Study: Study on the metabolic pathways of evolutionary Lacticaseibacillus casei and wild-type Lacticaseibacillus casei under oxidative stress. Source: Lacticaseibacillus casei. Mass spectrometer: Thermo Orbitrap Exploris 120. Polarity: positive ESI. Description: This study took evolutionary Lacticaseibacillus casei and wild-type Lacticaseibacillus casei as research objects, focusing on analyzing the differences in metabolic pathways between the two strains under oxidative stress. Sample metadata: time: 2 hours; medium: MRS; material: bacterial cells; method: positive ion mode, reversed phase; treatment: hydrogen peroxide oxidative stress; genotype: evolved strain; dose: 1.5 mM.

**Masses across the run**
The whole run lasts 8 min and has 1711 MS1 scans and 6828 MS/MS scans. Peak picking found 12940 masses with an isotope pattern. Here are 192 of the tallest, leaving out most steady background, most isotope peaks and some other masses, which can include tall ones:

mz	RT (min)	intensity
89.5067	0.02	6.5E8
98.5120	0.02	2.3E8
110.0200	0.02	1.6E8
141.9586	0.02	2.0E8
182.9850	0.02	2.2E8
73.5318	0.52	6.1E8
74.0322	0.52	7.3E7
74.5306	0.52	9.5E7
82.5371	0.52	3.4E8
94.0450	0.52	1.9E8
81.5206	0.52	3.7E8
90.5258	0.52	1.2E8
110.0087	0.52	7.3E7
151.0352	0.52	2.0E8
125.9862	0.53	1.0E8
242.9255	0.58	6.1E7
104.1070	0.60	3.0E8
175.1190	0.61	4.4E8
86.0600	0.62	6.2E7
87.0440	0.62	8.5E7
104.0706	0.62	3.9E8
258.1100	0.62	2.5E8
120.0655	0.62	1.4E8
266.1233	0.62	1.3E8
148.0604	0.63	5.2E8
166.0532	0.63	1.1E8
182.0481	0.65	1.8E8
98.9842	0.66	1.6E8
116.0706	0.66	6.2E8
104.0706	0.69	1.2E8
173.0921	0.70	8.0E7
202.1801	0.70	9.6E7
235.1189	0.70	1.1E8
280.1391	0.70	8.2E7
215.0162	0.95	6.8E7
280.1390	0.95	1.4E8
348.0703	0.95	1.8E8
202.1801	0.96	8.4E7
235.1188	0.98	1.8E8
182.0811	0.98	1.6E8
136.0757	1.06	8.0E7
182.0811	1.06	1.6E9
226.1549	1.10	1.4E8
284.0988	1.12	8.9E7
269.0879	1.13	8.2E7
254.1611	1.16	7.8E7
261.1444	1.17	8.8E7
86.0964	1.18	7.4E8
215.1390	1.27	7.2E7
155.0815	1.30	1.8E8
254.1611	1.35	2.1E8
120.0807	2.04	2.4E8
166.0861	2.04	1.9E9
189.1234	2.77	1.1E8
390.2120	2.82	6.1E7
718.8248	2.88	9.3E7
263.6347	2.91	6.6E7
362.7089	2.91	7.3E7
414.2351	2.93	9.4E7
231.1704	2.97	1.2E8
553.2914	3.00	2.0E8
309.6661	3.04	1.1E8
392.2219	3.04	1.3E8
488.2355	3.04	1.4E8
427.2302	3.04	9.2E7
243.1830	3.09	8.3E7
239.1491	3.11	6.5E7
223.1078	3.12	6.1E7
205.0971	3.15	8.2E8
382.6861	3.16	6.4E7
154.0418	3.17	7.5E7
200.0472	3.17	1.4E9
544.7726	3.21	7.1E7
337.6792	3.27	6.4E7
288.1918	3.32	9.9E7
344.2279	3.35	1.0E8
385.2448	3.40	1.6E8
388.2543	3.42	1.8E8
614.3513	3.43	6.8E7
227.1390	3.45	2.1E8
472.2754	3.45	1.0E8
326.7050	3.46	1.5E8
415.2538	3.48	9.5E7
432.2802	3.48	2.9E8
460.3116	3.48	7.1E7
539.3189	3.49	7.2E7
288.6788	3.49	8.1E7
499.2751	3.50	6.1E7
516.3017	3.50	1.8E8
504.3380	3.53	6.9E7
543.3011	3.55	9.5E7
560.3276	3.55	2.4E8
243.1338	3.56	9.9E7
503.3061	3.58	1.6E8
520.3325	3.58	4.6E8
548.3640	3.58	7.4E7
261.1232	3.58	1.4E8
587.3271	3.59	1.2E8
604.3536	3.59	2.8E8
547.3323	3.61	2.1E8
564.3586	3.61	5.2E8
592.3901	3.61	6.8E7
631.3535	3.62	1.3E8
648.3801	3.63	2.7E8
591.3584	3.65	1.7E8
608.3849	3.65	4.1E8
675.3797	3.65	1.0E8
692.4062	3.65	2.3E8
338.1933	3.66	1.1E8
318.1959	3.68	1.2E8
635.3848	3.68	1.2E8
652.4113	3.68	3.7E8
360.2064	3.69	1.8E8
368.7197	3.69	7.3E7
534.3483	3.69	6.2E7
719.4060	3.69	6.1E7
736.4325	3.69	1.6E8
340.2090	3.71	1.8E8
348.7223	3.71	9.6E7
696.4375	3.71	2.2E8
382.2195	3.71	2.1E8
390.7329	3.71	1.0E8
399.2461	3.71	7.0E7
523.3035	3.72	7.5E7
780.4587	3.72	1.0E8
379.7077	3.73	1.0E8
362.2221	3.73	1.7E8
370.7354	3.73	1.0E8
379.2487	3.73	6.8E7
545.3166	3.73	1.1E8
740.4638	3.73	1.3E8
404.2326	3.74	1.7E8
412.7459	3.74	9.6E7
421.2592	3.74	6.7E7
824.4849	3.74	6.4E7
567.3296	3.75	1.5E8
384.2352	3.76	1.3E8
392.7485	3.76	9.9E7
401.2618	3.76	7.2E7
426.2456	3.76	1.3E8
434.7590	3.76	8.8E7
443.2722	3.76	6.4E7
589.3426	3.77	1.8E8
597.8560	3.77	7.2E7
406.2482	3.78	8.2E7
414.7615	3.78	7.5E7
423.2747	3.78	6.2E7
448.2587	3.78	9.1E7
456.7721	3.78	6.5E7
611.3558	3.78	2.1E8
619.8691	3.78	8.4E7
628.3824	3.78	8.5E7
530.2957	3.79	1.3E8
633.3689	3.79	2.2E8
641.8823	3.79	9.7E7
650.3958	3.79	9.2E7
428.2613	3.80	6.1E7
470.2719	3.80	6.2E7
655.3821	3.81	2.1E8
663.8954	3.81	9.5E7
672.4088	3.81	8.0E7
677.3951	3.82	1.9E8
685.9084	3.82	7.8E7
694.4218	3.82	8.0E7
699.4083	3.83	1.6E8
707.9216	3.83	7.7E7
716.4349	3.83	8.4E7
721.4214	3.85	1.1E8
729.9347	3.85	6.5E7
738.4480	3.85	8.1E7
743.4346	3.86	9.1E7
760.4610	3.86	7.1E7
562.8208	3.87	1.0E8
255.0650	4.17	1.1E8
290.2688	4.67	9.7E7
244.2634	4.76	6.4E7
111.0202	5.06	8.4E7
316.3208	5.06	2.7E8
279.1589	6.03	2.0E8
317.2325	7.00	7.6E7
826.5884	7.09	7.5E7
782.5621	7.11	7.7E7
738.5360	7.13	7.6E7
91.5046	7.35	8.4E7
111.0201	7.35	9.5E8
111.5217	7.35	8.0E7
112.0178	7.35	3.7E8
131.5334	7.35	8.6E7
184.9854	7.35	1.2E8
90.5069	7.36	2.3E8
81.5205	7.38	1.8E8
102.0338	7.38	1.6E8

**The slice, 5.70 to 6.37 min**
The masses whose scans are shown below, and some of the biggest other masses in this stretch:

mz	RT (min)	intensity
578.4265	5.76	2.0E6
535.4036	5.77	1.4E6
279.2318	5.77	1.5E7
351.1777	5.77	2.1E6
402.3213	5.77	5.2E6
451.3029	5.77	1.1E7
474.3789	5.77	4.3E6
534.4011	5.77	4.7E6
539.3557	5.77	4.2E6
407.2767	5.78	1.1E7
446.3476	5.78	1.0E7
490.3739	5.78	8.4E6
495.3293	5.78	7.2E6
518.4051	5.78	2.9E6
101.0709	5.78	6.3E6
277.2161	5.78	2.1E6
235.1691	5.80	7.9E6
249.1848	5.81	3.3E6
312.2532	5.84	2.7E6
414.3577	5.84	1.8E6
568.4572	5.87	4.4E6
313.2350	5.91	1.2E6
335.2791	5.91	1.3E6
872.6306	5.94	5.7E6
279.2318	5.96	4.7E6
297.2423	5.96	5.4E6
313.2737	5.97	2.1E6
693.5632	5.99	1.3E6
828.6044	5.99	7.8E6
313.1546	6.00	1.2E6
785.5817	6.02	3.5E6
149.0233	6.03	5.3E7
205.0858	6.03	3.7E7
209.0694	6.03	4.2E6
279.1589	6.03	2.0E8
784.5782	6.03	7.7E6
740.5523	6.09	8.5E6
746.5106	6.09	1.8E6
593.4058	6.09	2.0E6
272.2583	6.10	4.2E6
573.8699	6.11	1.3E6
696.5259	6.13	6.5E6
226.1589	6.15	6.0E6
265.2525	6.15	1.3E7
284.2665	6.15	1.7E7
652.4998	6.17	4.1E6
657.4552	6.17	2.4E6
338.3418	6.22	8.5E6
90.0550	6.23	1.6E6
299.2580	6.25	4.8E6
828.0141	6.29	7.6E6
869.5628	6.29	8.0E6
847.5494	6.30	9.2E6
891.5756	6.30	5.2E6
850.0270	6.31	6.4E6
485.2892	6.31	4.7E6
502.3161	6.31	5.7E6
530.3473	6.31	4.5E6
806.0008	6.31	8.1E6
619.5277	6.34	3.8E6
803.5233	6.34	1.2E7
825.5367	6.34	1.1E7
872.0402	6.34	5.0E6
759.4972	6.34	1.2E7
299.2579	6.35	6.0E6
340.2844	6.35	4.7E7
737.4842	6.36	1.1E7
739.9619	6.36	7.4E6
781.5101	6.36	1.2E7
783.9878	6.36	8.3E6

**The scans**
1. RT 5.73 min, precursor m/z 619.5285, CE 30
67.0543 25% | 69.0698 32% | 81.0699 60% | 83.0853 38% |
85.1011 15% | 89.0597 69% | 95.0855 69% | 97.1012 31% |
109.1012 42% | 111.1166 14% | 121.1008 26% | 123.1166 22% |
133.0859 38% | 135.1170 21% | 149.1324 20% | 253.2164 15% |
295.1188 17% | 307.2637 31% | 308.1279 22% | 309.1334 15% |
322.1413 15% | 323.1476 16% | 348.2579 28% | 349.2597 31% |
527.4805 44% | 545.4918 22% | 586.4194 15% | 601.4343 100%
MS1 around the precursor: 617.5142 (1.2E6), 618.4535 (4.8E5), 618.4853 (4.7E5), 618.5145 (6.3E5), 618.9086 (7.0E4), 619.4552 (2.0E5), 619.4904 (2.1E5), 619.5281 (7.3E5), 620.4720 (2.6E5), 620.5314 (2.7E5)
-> Low-mass fragments fit 149.1324 C11H17+, 135.1170 C10H15+, 133.0859 C6H13O3+, 123.1166 C9H15+, 121.1008 C9H13+, 111.1166 C8H15+, 109.1012 C8H13+, 97.1012 C7H13+, 95.0855 C7H11+, 89.0597 C4H9O2+, 85.1011 C6H13+, 83.0853 C6H11+, 81.0699 C6H9+, 69.0698 C5H9+, 67.0543 C5H7+. Commonly read as 133.0859 (polyethylene glycol unit), 89.0597 (polyethylene glycol unit), though other structures fit.

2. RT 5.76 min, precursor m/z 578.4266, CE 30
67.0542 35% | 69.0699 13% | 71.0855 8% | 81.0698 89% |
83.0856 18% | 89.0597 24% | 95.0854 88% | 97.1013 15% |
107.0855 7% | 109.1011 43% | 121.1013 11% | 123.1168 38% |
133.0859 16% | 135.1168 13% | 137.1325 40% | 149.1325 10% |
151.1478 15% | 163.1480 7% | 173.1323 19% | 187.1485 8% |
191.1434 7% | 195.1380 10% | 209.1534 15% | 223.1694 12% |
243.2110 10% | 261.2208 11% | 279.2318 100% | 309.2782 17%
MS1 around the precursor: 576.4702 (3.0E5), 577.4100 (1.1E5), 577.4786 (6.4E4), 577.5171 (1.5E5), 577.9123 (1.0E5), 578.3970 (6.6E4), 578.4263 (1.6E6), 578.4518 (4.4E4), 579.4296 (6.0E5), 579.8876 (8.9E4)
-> Level 4: C30H56O9 | [M+NH4]+.
Peak formulas, by exact mass: 309.2782: C20H37O2+; 279.2318: C18H31O2+; 261.2208: C18H29O+; 243.2110: C18H27+; 223.1694: C14H23O2+; 209.1534: C13H21O2+; 195.1380: C12H19O2+; 191.1434: C13H19O+; 187.1485: C14H19+; 173.1323: C13H17+; 163.1480: C12H19+; 151.1478: C11H19+; 149.1325: C11H17+; 137.1325: C10H17+; 135.1168: C10H15+; 133.0859: C6H13O3+; 123.1168: C9H15+; 121.1013: C9H13+; 109.1011: C8H13+; 107.0855: C8H11+; 97.1013: C7H13+; 95.0854: C7H11+; 89.0597: C4H9O2+; 83.0856: C6H11+; 81.0698: C6H9+; 71.0855: C5H11+; 69.0699: C5H9+; 67.0542: C5H7+

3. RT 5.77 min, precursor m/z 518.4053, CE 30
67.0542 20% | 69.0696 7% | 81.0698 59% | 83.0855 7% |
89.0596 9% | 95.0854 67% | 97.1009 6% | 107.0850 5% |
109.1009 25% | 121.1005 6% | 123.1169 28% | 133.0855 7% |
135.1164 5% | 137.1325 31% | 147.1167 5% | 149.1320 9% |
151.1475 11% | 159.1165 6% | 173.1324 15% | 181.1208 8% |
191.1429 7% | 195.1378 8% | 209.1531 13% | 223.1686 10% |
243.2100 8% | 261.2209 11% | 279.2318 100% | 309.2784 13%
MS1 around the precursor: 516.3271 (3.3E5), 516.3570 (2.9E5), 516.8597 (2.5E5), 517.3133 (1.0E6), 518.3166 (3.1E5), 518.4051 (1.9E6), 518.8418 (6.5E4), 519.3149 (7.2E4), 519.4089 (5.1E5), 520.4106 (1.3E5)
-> Tentative composition C28H56NO7+. (p = 0.59).
Peak formulas, by exact mass: 309.2784: C20H37O2+; 279.2318: C18H31O2+; 261.2209: C18H29O+; 243.2100: C18H27+; 223.1686: C14H23O2+; 209.1531: C13H21O2+; 195.1378: C12H19O2+; 191.1429: C13H19O+; 173.1324: C13H17+; 159.1165: C12H15+; 151.1475: C11H19+; 149.1320: C11H17+; 147.1167: C11H15+; 137.1325: C10H17+; 135.1164: C10H15+; 123.1169: C9H15+; 121.1005: C9H13+; 109.1009: C8H13+; 107.0850: C8H11+; 97.1009: C7H13+; 95.0854: C7H11+; 83.0855: C6H11+; 81.0698: C6H9+; 69.0696: C5H9+; 67.0542: C5H7+

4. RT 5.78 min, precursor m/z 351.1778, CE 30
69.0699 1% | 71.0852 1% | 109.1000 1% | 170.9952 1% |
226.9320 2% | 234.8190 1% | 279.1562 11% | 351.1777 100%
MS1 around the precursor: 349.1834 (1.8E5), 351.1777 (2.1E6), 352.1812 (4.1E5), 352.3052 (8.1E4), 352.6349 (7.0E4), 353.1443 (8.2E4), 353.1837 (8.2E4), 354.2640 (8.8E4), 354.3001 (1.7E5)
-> Tentative composition C17H28NaO6+. (p = 0.77).
Chance of each structure for C17H28O6 [M+Na]+: C=CC(=O)OCCCOCC(C)(C)COCCCOC(=O)C=C (0.12); other (0.88)
Peak formulas, by exact mass: 351.1777: precursor; 279.1562: C14H24NaO4+ (loss of C3H4O2); 71.0852: C5H11+; 69.0699: C5H9+

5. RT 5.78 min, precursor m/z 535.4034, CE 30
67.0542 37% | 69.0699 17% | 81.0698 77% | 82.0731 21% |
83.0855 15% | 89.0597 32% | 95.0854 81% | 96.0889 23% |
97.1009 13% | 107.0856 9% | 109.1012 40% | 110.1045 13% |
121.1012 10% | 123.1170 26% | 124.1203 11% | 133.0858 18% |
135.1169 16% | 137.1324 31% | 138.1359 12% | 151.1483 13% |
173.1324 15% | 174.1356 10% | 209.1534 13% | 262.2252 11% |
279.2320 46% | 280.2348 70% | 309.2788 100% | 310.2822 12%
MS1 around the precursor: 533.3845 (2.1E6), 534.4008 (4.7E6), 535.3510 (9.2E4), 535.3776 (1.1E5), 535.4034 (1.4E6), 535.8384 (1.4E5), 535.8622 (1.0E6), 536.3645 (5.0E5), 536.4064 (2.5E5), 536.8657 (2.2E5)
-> Low-mass fragments fit 173.1324 C13H17+, 151.1483 C11H19+, 137.1324 C10H17+, 135.1169 C10H15+, 133.0858 C6H13O3+, 123.1170 C9H15+, 121.1012 C9H13+, 109.1012 C8H13+, 107.0856 C8H11+, 97.1009 C7H13+, 95.0854 C7H11+, 89.0597 C4H9O2+, 83.0855 C6H11+, 81.0698 C6H9+, 69.0699 C5H9+, 67.0542 C5H7+. Commonly read as 133.0858 (polyethylene glycol unit), 89.0597 (polyethylene glycol unit), though other structures fit. The spectrum may be mixed.

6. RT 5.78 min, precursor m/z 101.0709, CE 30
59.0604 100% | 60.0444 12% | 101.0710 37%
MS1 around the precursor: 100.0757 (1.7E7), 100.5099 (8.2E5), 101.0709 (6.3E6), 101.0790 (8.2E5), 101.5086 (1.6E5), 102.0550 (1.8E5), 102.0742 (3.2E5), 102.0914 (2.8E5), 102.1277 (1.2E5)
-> Ion formula C4H9N2O+; adduct and structure open. (p = 0.99).
Peak formulas, by exact mass: 101.0710: precursor; 60.0444: C2H6NO+ (loss of C2H3N); 59.0604: C2H7N2+ (loss of C2H2O)

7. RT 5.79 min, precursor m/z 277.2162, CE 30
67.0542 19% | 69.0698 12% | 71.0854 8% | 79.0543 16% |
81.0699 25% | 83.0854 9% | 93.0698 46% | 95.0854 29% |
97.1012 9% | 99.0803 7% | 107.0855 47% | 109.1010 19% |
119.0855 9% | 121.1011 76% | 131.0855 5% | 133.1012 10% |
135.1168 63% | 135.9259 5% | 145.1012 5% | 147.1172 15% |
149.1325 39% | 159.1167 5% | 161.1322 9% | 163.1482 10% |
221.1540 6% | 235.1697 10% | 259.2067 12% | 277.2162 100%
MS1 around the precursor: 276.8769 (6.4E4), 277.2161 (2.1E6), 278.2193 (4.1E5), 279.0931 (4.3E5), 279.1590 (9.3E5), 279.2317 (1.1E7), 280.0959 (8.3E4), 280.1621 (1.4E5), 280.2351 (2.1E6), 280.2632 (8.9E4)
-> Ion formula C18H29O2+; adduct and structure open. (p = 1.00).
Peak formulas, by exact mass: 277.2162: precursor; 235.1697: C15H23O2+ (loss of C3H6); 221.1540: C14H21O2+ (loss of C4H8); 163.1482: C12H19+ (loss of C6H10O2); 161.1322: C12H17+ (loss of C6H12O2); 159.1167: C12H15+ (loss of C6H14O2); 149.1325: C11H17+ (loss of C7H12O2); 147.1172: C11H15+ (loss of C7H14O2); 145.1012: C11H13+ (loss of C7H16O2); 135.1168: C10H15+ (loss of C8H14O2); 133.1012: C10H13+ (loss of C8H16O2); 131.0855: C10H11+ (loss of C8H18O2); 121.1011: C9H13+ (loss of C9H16O2); 119.0855: C9H11+ (loss of C9H18O2); 109.1010: C8H13+ (loss of C10H16O2); 107.0855: C8H11+ (loss of C10H18O2); 99.0803: C6H11O+ (loss of C12H18O); 97.1012: C7H13+ (loss of C11H16O2); 95.0854: C7H11+ (loss of C11H18O2); 93.0698: C7H9+ (loss of C11H20O2); 83.0854: C6H11+ (loss of C12H18O2); 81.0699: C6H9+ (loss of C12H20O2); 79.0543: C6H7+ (loss of C12H22O2); 71.0854: C5H11+; 69.0698: C5H9+; 67.0542: C5H7+

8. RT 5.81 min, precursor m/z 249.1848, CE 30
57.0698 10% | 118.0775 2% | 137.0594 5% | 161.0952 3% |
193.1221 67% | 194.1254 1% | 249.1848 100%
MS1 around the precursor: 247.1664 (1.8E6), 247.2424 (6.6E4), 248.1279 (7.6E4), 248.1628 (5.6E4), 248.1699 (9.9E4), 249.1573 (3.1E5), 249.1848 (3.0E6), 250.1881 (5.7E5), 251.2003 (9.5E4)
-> Ion formula C16H25O2+; adduct and structure open. (p = 1.00).
Peak formulas, by exact mass: 249.1848: precursor; 193.1221: C12H17O2+ (loss of C4H8); 161.0952: C11H13O+ (loss of C5H12O); 137.0594: C8H9O2+ (loss of C8H16); 57.0698: C4H9+ (loss of C12H16O2)

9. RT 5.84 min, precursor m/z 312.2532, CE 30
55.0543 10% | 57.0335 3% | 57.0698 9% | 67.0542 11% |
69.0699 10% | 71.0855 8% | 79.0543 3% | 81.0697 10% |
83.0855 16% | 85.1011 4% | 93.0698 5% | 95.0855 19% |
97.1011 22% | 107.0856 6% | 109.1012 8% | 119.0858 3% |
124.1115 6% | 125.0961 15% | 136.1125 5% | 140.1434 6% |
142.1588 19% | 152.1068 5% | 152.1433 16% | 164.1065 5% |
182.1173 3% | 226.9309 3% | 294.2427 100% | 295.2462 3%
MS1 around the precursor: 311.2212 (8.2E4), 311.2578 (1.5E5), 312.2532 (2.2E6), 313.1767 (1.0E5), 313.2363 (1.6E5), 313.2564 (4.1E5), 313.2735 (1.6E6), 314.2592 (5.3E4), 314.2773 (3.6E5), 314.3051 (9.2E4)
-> Ion formula C18H34NO3+; adduct and structure open. (p = 0.99).
Peak formulas, by exact mass: 294.2427: C18H32NO2+ (loss of H2O); 164.1065: C10H14NO+; 152.1433: C10H18N+ (loss of C8H16O3); 152.1068: C9H14NO+ (loss of C9H20O2); 142.1588: C9H20N+ (loss of C9H14O3); 140.1434: C9H18N+ (loss of C9H16O3); 136.1125: C9H14N+ (loss of C9H20O3); 125.0961: C8H13O+ (loss of C10H21NO2); 124.1115: C8H14N+ (loss of C10H20O3); 109.1012: C8H13+; 107.0856: C8H11+; 97.1011: C7H13+; 95.0855: C7H11+; 93.0698: C7H9+; 85.1011: C6H13+; 83.0855: C6H11+; 81.0697: C6H9+; 71.0855: C5H11+; 69.0699: C5H9+; 67.0542: C5H7+; 57.0698: C4H9+; 55.0543: C4H7+

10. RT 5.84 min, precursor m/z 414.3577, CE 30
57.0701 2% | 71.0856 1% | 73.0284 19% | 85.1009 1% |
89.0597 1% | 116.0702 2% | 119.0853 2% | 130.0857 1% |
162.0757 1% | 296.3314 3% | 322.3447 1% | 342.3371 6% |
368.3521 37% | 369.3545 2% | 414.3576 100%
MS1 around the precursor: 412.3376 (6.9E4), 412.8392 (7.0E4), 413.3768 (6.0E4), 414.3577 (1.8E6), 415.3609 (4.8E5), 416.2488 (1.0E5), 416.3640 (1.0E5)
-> Ion formula C24H48NO4+; adduct and structure open. (p = 0.98).
Peak formulas, by exact mass: 414.3576: precursor; 368.3521: C23H46NO2+ (loss of CH2O2); 342.3371: C21H44NO2+ (loss of C3H4O2); 296.3314: C20H42N+ (loss of C4H6O4); 119.0853: C9H11+; 116.0702: C5H10NO2+; 73.0284: C3H5O2+; 57.0701: C4H9+

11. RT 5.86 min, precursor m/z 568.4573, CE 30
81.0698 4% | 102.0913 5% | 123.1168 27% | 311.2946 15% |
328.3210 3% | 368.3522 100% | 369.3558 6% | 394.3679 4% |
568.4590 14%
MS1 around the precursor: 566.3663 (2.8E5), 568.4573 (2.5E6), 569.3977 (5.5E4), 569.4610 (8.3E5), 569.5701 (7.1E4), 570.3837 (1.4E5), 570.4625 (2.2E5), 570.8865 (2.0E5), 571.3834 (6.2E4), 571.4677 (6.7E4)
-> Ion formula C33H62NO6+; adduct and structure open. (p = 0.99). Class: Fatty Acyls.
Peak formulas, by exact mass: 568.4590: precursor; 394.3679: C25H48NO2+ (loss of C8H14O4); 368.3522: C23H46NO2+; 311.2946: C20H39O2+; 123.1168: C9H15+; 102.0913: C5H12NO+; 81.0698: C6H9+

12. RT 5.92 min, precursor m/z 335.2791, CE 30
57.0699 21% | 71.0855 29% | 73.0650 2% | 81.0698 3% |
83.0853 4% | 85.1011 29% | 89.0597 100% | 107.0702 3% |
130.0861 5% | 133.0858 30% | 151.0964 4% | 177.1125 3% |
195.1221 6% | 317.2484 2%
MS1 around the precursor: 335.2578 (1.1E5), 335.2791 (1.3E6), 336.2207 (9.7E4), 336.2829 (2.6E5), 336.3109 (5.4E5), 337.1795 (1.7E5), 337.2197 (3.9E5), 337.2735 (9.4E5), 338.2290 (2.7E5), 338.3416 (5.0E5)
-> [M+H]+ of C18H38O5; a weak lead is 2-[2-[2-(2-decoxyethoxy)ethoxy]ethoxy]ethanol, CCCCCCCCCCOCCOCCOCCOCCO or something close to it. (p = 0.70). Class: Organooxygen compounds.
Peak formulas, by exact mass: 195.1221: C8H19O5+ (loss of C10H20); 85.1011: C6H13+; 83.0853: C6H11+; 71.0855: C5H11+; 57.0699: C4H9+

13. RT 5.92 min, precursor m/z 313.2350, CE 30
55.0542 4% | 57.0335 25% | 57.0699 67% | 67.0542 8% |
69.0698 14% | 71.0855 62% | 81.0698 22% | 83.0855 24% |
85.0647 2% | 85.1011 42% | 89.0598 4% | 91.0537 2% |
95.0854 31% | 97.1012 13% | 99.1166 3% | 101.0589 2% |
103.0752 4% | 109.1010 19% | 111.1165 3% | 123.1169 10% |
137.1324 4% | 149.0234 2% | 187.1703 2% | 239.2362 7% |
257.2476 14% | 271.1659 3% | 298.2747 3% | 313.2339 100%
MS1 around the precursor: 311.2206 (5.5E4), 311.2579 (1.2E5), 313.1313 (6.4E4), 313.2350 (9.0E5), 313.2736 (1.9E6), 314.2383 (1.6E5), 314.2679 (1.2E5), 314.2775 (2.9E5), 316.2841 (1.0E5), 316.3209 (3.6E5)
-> Low-mass fragments fit 109.1010 C8H13+, 103.0752 C5H11O2+, 99.1166 C7H15+, 97.1012 C7H13+, 95.0854 C7H11+, 89.0598 C4H9O2+, 85.1011 C6H13+, 83.0855 C6H11+, 81.0698 C6H9+, 71.0855 C5H11+, 69.0698 C5H9+, 67.0542 C5H7+, 57.0699 C4H9+, 57.0335 C3H5O+, 55.0542 C4H7+. Candidate ion formulas, none certain: C16H34NaO4+ 0.35. The spectrum may be mixed.

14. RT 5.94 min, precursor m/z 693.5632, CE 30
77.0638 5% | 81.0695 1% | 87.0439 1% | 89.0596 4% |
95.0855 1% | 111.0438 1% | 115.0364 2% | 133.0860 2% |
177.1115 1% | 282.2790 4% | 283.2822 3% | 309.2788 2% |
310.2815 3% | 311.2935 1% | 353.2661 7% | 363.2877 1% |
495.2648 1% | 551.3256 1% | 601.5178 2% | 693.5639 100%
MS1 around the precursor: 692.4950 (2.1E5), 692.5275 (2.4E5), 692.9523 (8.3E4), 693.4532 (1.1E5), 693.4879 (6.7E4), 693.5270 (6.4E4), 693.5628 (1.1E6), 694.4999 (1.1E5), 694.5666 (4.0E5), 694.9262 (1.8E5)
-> Tentative composition C40H78NaO7+. (p = 0.76).
Peak formulas, by exact mass: 693.5639: precursor; 363.2877: C21H40NaO3+; 353.2661: C19H38NaO4+; 311.2935: C20H39O2+; 309.2788: C20H37O2+; 115.0364: C3H8NaO3+; 111.0438: C6H7O2+; 95.0855: C7H11+; 87.0439: C4H7O2+; 81.0695: C6H9+

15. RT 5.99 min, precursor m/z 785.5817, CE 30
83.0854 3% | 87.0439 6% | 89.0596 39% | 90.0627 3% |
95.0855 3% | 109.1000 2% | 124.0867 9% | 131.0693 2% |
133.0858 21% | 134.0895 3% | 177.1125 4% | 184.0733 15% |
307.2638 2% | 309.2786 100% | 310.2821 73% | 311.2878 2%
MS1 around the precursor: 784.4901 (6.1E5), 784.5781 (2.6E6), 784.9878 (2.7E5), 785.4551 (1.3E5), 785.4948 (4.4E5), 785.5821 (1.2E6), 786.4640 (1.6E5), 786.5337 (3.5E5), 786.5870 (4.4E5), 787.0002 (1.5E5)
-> C40H82NO13+; most likely C40H78O13 as [M+NH4]+. No structure assigned. The selected precursor is its M+1 isotope peak. (p = 0.91)

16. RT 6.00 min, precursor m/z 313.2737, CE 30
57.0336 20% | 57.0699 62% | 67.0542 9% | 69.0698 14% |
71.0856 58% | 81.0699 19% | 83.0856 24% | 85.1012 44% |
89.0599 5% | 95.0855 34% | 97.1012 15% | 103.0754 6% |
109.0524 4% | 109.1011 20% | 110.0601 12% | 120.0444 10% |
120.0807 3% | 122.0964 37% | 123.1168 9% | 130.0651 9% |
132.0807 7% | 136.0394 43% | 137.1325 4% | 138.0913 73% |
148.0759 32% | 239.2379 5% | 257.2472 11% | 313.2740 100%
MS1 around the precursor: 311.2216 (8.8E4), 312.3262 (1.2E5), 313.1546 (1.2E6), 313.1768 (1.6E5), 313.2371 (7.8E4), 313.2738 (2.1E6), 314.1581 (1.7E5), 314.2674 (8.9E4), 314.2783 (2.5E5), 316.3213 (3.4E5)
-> Ion formula C19H37O3+; adduct and structure open. (p = 1.00). Class: Glycerolipids.
Peak formulas, by exact mass: 313.2740: precursor; 257.2472: C16H33O2+ (loss of C3H4O); 239.2379: C16H31O+ (loss of C3H6O2); 137.1325: C10H17+ (loss of C9H20O3); 123.1168: C9H15+ (loss of C10H22O3); 109.1011: C8H13+; 103.0754: C5H11O2+; 97.1012: C7H13+; 95.0855: C7H11+; 85.1012: C6H13+; 83.0856: C6H11+; 81.0699: C6H9+; 71.0856: C5H11+; 69.0698: C5H9+; 67.0542: C5H7+; 57.0699: C4H9+; 57.0336: C3H5O+

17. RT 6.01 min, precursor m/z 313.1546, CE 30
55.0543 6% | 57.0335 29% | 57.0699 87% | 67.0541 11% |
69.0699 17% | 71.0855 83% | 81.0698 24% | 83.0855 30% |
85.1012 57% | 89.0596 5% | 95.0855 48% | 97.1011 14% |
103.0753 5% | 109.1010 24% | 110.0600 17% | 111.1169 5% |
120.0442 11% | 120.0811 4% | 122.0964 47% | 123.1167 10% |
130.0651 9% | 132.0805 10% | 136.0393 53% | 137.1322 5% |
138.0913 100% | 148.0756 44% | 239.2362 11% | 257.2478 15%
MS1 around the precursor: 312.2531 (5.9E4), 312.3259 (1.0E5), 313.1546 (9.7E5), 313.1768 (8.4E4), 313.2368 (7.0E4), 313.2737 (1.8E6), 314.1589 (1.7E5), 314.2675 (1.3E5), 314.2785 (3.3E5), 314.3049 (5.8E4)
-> Tentatively Hostavin VSU P, CCOc1ccccc1NC(=O)C(=O)Nc1ccccc1CC (C18H20N2O3, [M+H]+). (p = 0.54) Class: Carboxylic acids and derivatives. The spectrum may be mixed.
Chance of each structure for C18H20N2O3 [M+H]+: Hostavin VSU P, CCOc1ccccc1NC(=O)C(=O)Nc1ccccc1CC (0.54); other (0.46)
Peak formulas, by exact mass: 148.0756: C9H10NO+ (loss of C9H11NO2); 138.0913: C8H12NO+ (loss of C10H9NO2); 137.1322: C10H17+ (loss of C8H4N2O3); 136.0393: C7H6NO2+ (loss of C11H15NO); 132.0805: C9H10N+ (loss of C9H11NO3); 130.0651: C9H8N+ (loss of C9H13NO3); 123.1167: C9H15+ (loss of C9H6N2O3); 122.0964: C8H12N+ (loss of C10H9NO3); 120.0811: C8H10N+ (loss of C10H11NO3); 120.0442: C7H6NO+ (loss of C11H15NO2); 111.1169: C8H15+; 110.0600: C6H8NO+; 109.1010: C8H13+; 103.0753: C5H11O2+; 97.1011: C7H13+; 95.0855: C7H11+; 85.1012: C6H13+; 83.0855: C6H11+; 81.0698: C6H9+; 71.0855: C5H11+; 69.0699: C5H9+; 67.0541: C5H7+; 57.0699: C4H9+; 57.0335: C3H5O+; 55.0543: C4H7+

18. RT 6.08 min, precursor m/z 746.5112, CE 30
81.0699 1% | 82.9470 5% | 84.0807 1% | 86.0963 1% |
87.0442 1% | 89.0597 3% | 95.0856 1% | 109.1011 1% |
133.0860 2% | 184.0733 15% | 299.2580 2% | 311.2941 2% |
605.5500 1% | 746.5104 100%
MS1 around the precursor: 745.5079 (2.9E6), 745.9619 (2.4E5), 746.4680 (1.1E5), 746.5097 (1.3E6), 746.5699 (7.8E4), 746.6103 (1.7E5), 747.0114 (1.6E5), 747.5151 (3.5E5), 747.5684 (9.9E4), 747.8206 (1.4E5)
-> Level 4: C43H73NO7P+.
Peak formulas, by exact mass: 746.5104: precursor; 311.2941: C20H39O2+; 299.2580: C18H35O3+; 184.0733: C5H15NO4P+; 95.0856: C7H11+; 87.0442: C4H7O2+; 86.0963: C5H12N+; 84.0807: C5H10N+; 81.0699: C6H9+

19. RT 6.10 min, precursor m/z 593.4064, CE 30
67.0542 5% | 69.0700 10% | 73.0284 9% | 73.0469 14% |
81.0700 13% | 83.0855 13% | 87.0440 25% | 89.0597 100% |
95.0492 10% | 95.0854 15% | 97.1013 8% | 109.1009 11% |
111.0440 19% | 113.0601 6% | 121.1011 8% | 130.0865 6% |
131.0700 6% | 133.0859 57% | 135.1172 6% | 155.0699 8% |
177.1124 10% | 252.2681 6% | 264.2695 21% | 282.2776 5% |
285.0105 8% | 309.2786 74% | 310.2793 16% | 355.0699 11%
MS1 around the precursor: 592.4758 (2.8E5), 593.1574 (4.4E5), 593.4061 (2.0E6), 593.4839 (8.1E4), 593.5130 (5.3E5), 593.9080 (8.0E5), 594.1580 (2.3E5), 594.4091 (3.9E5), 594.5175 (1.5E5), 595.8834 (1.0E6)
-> Low-mass fragments fit 155.0699 C8H11O3+, 135.1172 C10H15+, 133.0859 C6H13O3+, 131.0700 C6H11O3+, 130.0865 C6H12NO2+, 121.1011 C9H13+, 113.0601 C6H9O2+, 111.0440 C6H7O2+, 109.1009 C8H13+, 97.1013 C7H13+, 95.0854 C7H11+, 95.0492 C6H7O+, 89.0597 C4H9O2+, 87.0440 C4H7O2+, 83.0855 C6H11+, 81.0700 C6H9+, 73.0284 C3H5O2+, 69.0700 C5H9+, 67.0542 C5H7+. Commonly read as 133.0859 (polyethylene glycol unit), 89.0597 (polyethylene glycol unit), though other structures fit. Candidate ion formulas, none certain: C34H57O8+ 0.19. The spectrum may be mixed.

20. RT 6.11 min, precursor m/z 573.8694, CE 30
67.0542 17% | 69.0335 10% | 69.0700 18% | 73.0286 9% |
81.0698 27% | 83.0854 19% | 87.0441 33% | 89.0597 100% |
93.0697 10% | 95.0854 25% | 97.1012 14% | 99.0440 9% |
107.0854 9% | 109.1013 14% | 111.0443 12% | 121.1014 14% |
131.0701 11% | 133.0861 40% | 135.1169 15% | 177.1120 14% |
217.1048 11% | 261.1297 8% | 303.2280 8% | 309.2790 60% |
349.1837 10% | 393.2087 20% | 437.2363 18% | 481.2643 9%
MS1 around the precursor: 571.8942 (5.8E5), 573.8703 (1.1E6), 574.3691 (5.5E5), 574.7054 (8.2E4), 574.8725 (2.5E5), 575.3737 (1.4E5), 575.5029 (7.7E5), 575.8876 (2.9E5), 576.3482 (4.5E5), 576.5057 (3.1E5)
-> Low-mass fragments fit 135.1169 C10H15+, 133.0861 C6H13O3+, 131.0701 C6H11O3+, 121.1014 C9H13+, 111.0443 C6H7O2+, 109.1013 C8H13+, 107.0854 C8H11+, 99.0440 C5H7O2+, 97.1012 C7H13+, 95.0854 C7H11+, 93.0697 C7H9+, 89.0597 C4H9O2+, 87.0441 C4H7O2+, 83.0854 C6H11+, 81.0698 C6H9+, 73.0286 C3H5O2+, 69.0700 C5H9+, 69.0335 C4H5O+, 67.0542 C5H7+. Commonly read as 133.0861 (polyethylene glycol unit), 89.0597 (polyethylene glycol unit), though other structures fit.

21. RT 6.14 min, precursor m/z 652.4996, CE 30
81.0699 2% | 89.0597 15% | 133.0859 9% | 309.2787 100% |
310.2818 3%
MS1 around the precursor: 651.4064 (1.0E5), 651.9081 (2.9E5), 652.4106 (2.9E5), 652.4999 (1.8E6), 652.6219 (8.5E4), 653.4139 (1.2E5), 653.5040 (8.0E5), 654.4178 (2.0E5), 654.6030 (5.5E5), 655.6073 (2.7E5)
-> [M+NH4]+ of C34H66O10; a weak lead is CCCCCCCCC=CCCCCCCCC(=O)OCCOCCOCCOCCOCCOCCOCCOCCO or something close to it. (p = 0.59). Class: Fatty Acyls.
Peak formulas, by exact mass: 309.2787: C20H37O2+

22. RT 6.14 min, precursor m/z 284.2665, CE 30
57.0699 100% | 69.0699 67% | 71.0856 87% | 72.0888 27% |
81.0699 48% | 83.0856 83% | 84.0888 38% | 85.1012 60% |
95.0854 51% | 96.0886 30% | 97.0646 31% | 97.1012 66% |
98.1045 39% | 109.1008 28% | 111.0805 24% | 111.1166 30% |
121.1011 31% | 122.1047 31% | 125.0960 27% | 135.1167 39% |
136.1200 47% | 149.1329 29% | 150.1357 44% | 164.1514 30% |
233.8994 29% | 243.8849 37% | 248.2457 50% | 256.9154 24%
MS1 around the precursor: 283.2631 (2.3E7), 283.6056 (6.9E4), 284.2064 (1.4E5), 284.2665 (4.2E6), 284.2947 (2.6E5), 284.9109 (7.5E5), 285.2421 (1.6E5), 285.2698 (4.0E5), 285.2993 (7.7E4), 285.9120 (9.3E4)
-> Ion formula C18H35O2+; adduct and structure open. The selected precursor is its M+1 isotope peak. (p = 0.98)

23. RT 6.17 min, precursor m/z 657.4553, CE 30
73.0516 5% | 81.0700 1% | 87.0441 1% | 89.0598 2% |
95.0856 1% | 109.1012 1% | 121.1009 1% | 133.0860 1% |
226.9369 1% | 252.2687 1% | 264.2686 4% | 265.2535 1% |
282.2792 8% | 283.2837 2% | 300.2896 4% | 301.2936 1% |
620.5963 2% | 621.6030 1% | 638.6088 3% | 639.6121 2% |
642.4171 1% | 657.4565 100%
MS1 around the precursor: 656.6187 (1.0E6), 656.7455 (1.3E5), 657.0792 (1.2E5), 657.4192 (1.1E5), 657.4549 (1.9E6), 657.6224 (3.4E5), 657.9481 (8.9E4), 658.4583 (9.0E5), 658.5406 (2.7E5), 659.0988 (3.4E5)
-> Appears at about the same time as scan 21, and the two masses fit one molecule, C34H66O10, as [M+NH4]+ there and [M+Na]+ here. That would make the ion C34H66NaO10+.

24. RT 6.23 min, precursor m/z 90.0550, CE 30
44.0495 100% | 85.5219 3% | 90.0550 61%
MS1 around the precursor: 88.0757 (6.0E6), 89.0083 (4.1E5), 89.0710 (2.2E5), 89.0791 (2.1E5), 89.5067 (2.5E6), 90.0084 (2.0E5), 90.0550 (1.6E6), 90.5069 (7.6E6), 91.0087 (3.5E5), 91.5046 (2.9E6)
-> C3H8NO2+; most likely C3H7NO2 as [M+H]+. No structure assigned. This scan alone may not settle the call. (p = 0.71) The spectrum may be mixed.
Chance of each structure for C3H7NO2 [M+H]+: Alanine, CC(N)C(=O)O (0.25); Sarcosine, CNCC(=O)O (0.03); other (0.72)
Peak formulas, by exact mass: 90.0550: precursor; 44.0495: C2H6N+ (loss of CH2O2)

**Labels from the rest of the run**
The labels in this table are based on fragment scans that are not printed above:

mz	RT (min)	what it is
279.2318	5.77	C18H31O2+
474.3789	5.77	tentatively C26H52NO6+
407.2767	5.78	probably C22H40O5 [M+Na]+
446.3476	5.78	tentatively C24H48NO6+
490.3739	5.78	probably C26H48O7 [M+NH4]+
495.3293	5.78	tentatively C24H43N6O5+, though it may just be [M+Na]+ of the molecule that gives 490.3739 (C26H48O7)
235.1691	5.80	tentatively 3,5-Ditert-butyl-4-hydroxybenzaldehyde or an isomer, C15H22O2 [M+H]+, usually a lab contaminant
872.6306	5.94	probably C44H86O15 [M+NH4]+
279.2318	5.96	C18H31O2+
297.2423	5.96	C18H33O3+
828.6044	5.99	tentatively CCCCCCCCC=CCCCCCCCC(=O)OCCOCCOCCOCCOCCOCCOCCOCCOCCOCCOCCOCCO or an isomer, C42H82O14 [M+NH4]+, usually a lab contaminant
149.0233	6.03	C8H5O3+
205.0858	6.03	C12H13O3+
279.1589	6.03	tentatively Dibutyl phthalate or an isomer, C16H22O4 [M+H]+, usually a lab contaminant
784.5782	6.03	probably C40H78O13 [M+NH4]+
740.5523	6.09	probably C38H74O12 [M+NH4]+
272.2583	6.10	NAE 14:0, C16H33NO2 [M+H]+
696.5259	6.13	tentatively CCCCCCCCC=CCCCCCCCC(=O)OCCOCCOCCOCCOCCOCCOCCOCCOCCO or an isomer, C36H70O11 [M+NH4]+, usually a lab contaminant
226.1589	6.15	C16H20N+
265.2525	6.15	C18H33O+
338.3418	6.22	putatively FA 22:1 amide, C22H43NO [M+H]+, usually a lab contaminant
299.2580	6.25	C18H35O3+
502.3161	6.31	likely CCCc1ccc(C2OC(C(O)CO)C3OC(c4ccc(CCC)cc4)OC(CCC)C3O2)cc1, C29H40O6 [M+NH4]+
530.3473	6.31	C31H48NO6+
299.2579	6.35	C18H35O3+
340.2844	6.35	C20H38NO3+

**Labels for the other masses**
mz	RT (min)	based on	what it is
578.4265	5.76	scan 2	probably C30H56O9 [M+NH4]+
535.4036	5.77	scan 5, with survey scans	probably an isotope peak of 534.4011
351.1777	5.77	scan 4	tentatively C17H28NaO6+
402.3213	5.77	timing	probably [M+NH4]+ of the molecule that gives 407.2767 (C22H40O5)
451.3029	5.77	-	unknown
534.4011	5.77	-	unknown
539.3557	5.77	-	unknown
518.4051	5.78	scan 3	tentatively C28H56NO7+
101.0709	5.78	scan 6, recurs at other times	C4H9N2O+ (perhaps background, or a peak's tail)
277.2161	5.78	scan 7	C18H29O2+
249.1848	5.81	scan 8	C16H25O2+
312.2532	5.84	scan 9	C18H34NO3+
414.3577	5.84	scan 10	C24H48NO4+
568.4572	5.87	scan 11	C33H62NO6+
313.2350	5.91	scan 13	unknown
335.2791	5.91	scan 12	tentatively 2-[2-[2-(2-decoxyethoxy)ethoxy]ethoxy]ethanol or an isomer, C18H38O5 [M+H]+, usually a lab contaminant
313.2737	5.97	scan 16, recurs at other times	C19H37O3+ (perhaps background, or a peak's tail)
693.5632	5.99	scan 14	tentatively C40H78NaO7+
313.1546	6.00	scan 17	tentatively Hostavin VSU P, C18H20N2O3 [M+H]+ (the spectrum may be mixed), usually a lab contaminant
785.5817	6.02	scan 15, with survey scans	probably an isotope peak of 784.5782
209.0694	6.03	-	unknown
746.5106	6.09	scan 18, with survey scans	probably an isotope peak of 745.5078, and not the ion that its scan alone suggests
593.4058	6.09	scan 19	unknown
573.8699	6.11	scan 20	unknown
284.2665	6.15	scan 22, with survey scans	probably an isotope peak of 283.2631
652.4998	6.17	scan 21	tentatively CCCCCCCCC=CCCCCCCCC(=O)OCCOCCOCCOCCOCCOCCOCCOCCO or an isomer, C34H66O10 [M+NH4]+, usually a lab contaminant
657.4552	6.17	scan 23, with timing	probably [M+Na]+ of the molecule that gives 652.4998 (C34H66O10), usually a lab contaminant
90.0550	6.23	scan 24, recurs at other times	probably C3H7NO2 [M+H]+ (the spectrum may be mixed) (perhaps background, or a peak's tail)
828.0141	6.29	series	likely a PEG-type polymer or detergent, one of a series 44.026 Da apart in neutral mass
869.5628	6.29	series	likely a PEG-type polymer or detergent, one of a series 44.026 Da apart in neutral mass
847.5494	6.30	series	likely a PEG-type polymer or detergent, one of a series 44.026 Da apart in neutral mass
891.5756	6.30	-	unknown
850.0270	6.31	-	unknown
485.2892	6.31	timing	probably [M+H]+ of the molecule that gives 502.3161 (C29H40O6)
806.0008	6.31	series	likely a PEG-type polymer or detergent, one of a series 44.026 Da apart in neutral mass
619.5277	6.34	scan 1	unknown
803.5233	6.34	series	likely a PEG-type polymer or detergent, one of a series 44.026 Da apart in neutral mass
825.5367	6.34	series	likely a PEG-type polymer or detergent, one of a series 44.026 Da apart in neutral mass
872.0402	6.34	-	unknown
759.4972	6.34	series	likely a PEG-type polymer or detergent, one of a series 44.026 Da apart in neutral mass
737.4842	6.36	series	likely a PEG-type polymer or detergent, one of a series 44.026 Da apart in neutral mass
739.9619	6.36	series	likely a PEG-type polymer or detergent, one of a series 44.026 Da apart in neutral mass
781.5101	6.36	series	likely a PEG-type polymer or detergent, one of a series 44.026 Da apart in neutral mass
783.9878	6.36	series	likely a PEG-type polymer or detergent, one of a series 44.026 Da apart in neutral mass

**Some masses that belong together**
- At 5.78 min, 2 masses probably come from one molecule, C22H40O5: 407.2767 [M+Na]+ and 402.3213 [M+NH4]+.
- At 6.17 min, 2 masses probably come from one molecule, tentatively CCCCCCCCC=CCCCCCCCC(=O)OCCOCCOCCOCCOCCOCCOCCOCCO or an isomer (C34H66O10), usually a lab contaminant: 652.4998 [M+NH4]+ and 657.4552 [M+Na]+.
- At 6.31 min, 2 masses probably come from one molecule, likely CCCc1ccc(C2OC(C(O)CO)C3OC(c4ccc(CCC)cc4)OC(CCC)C3O2)cc1 (C29H40O6): 502.3161 [M+NH4]+ and 485.2892 [M+H]+.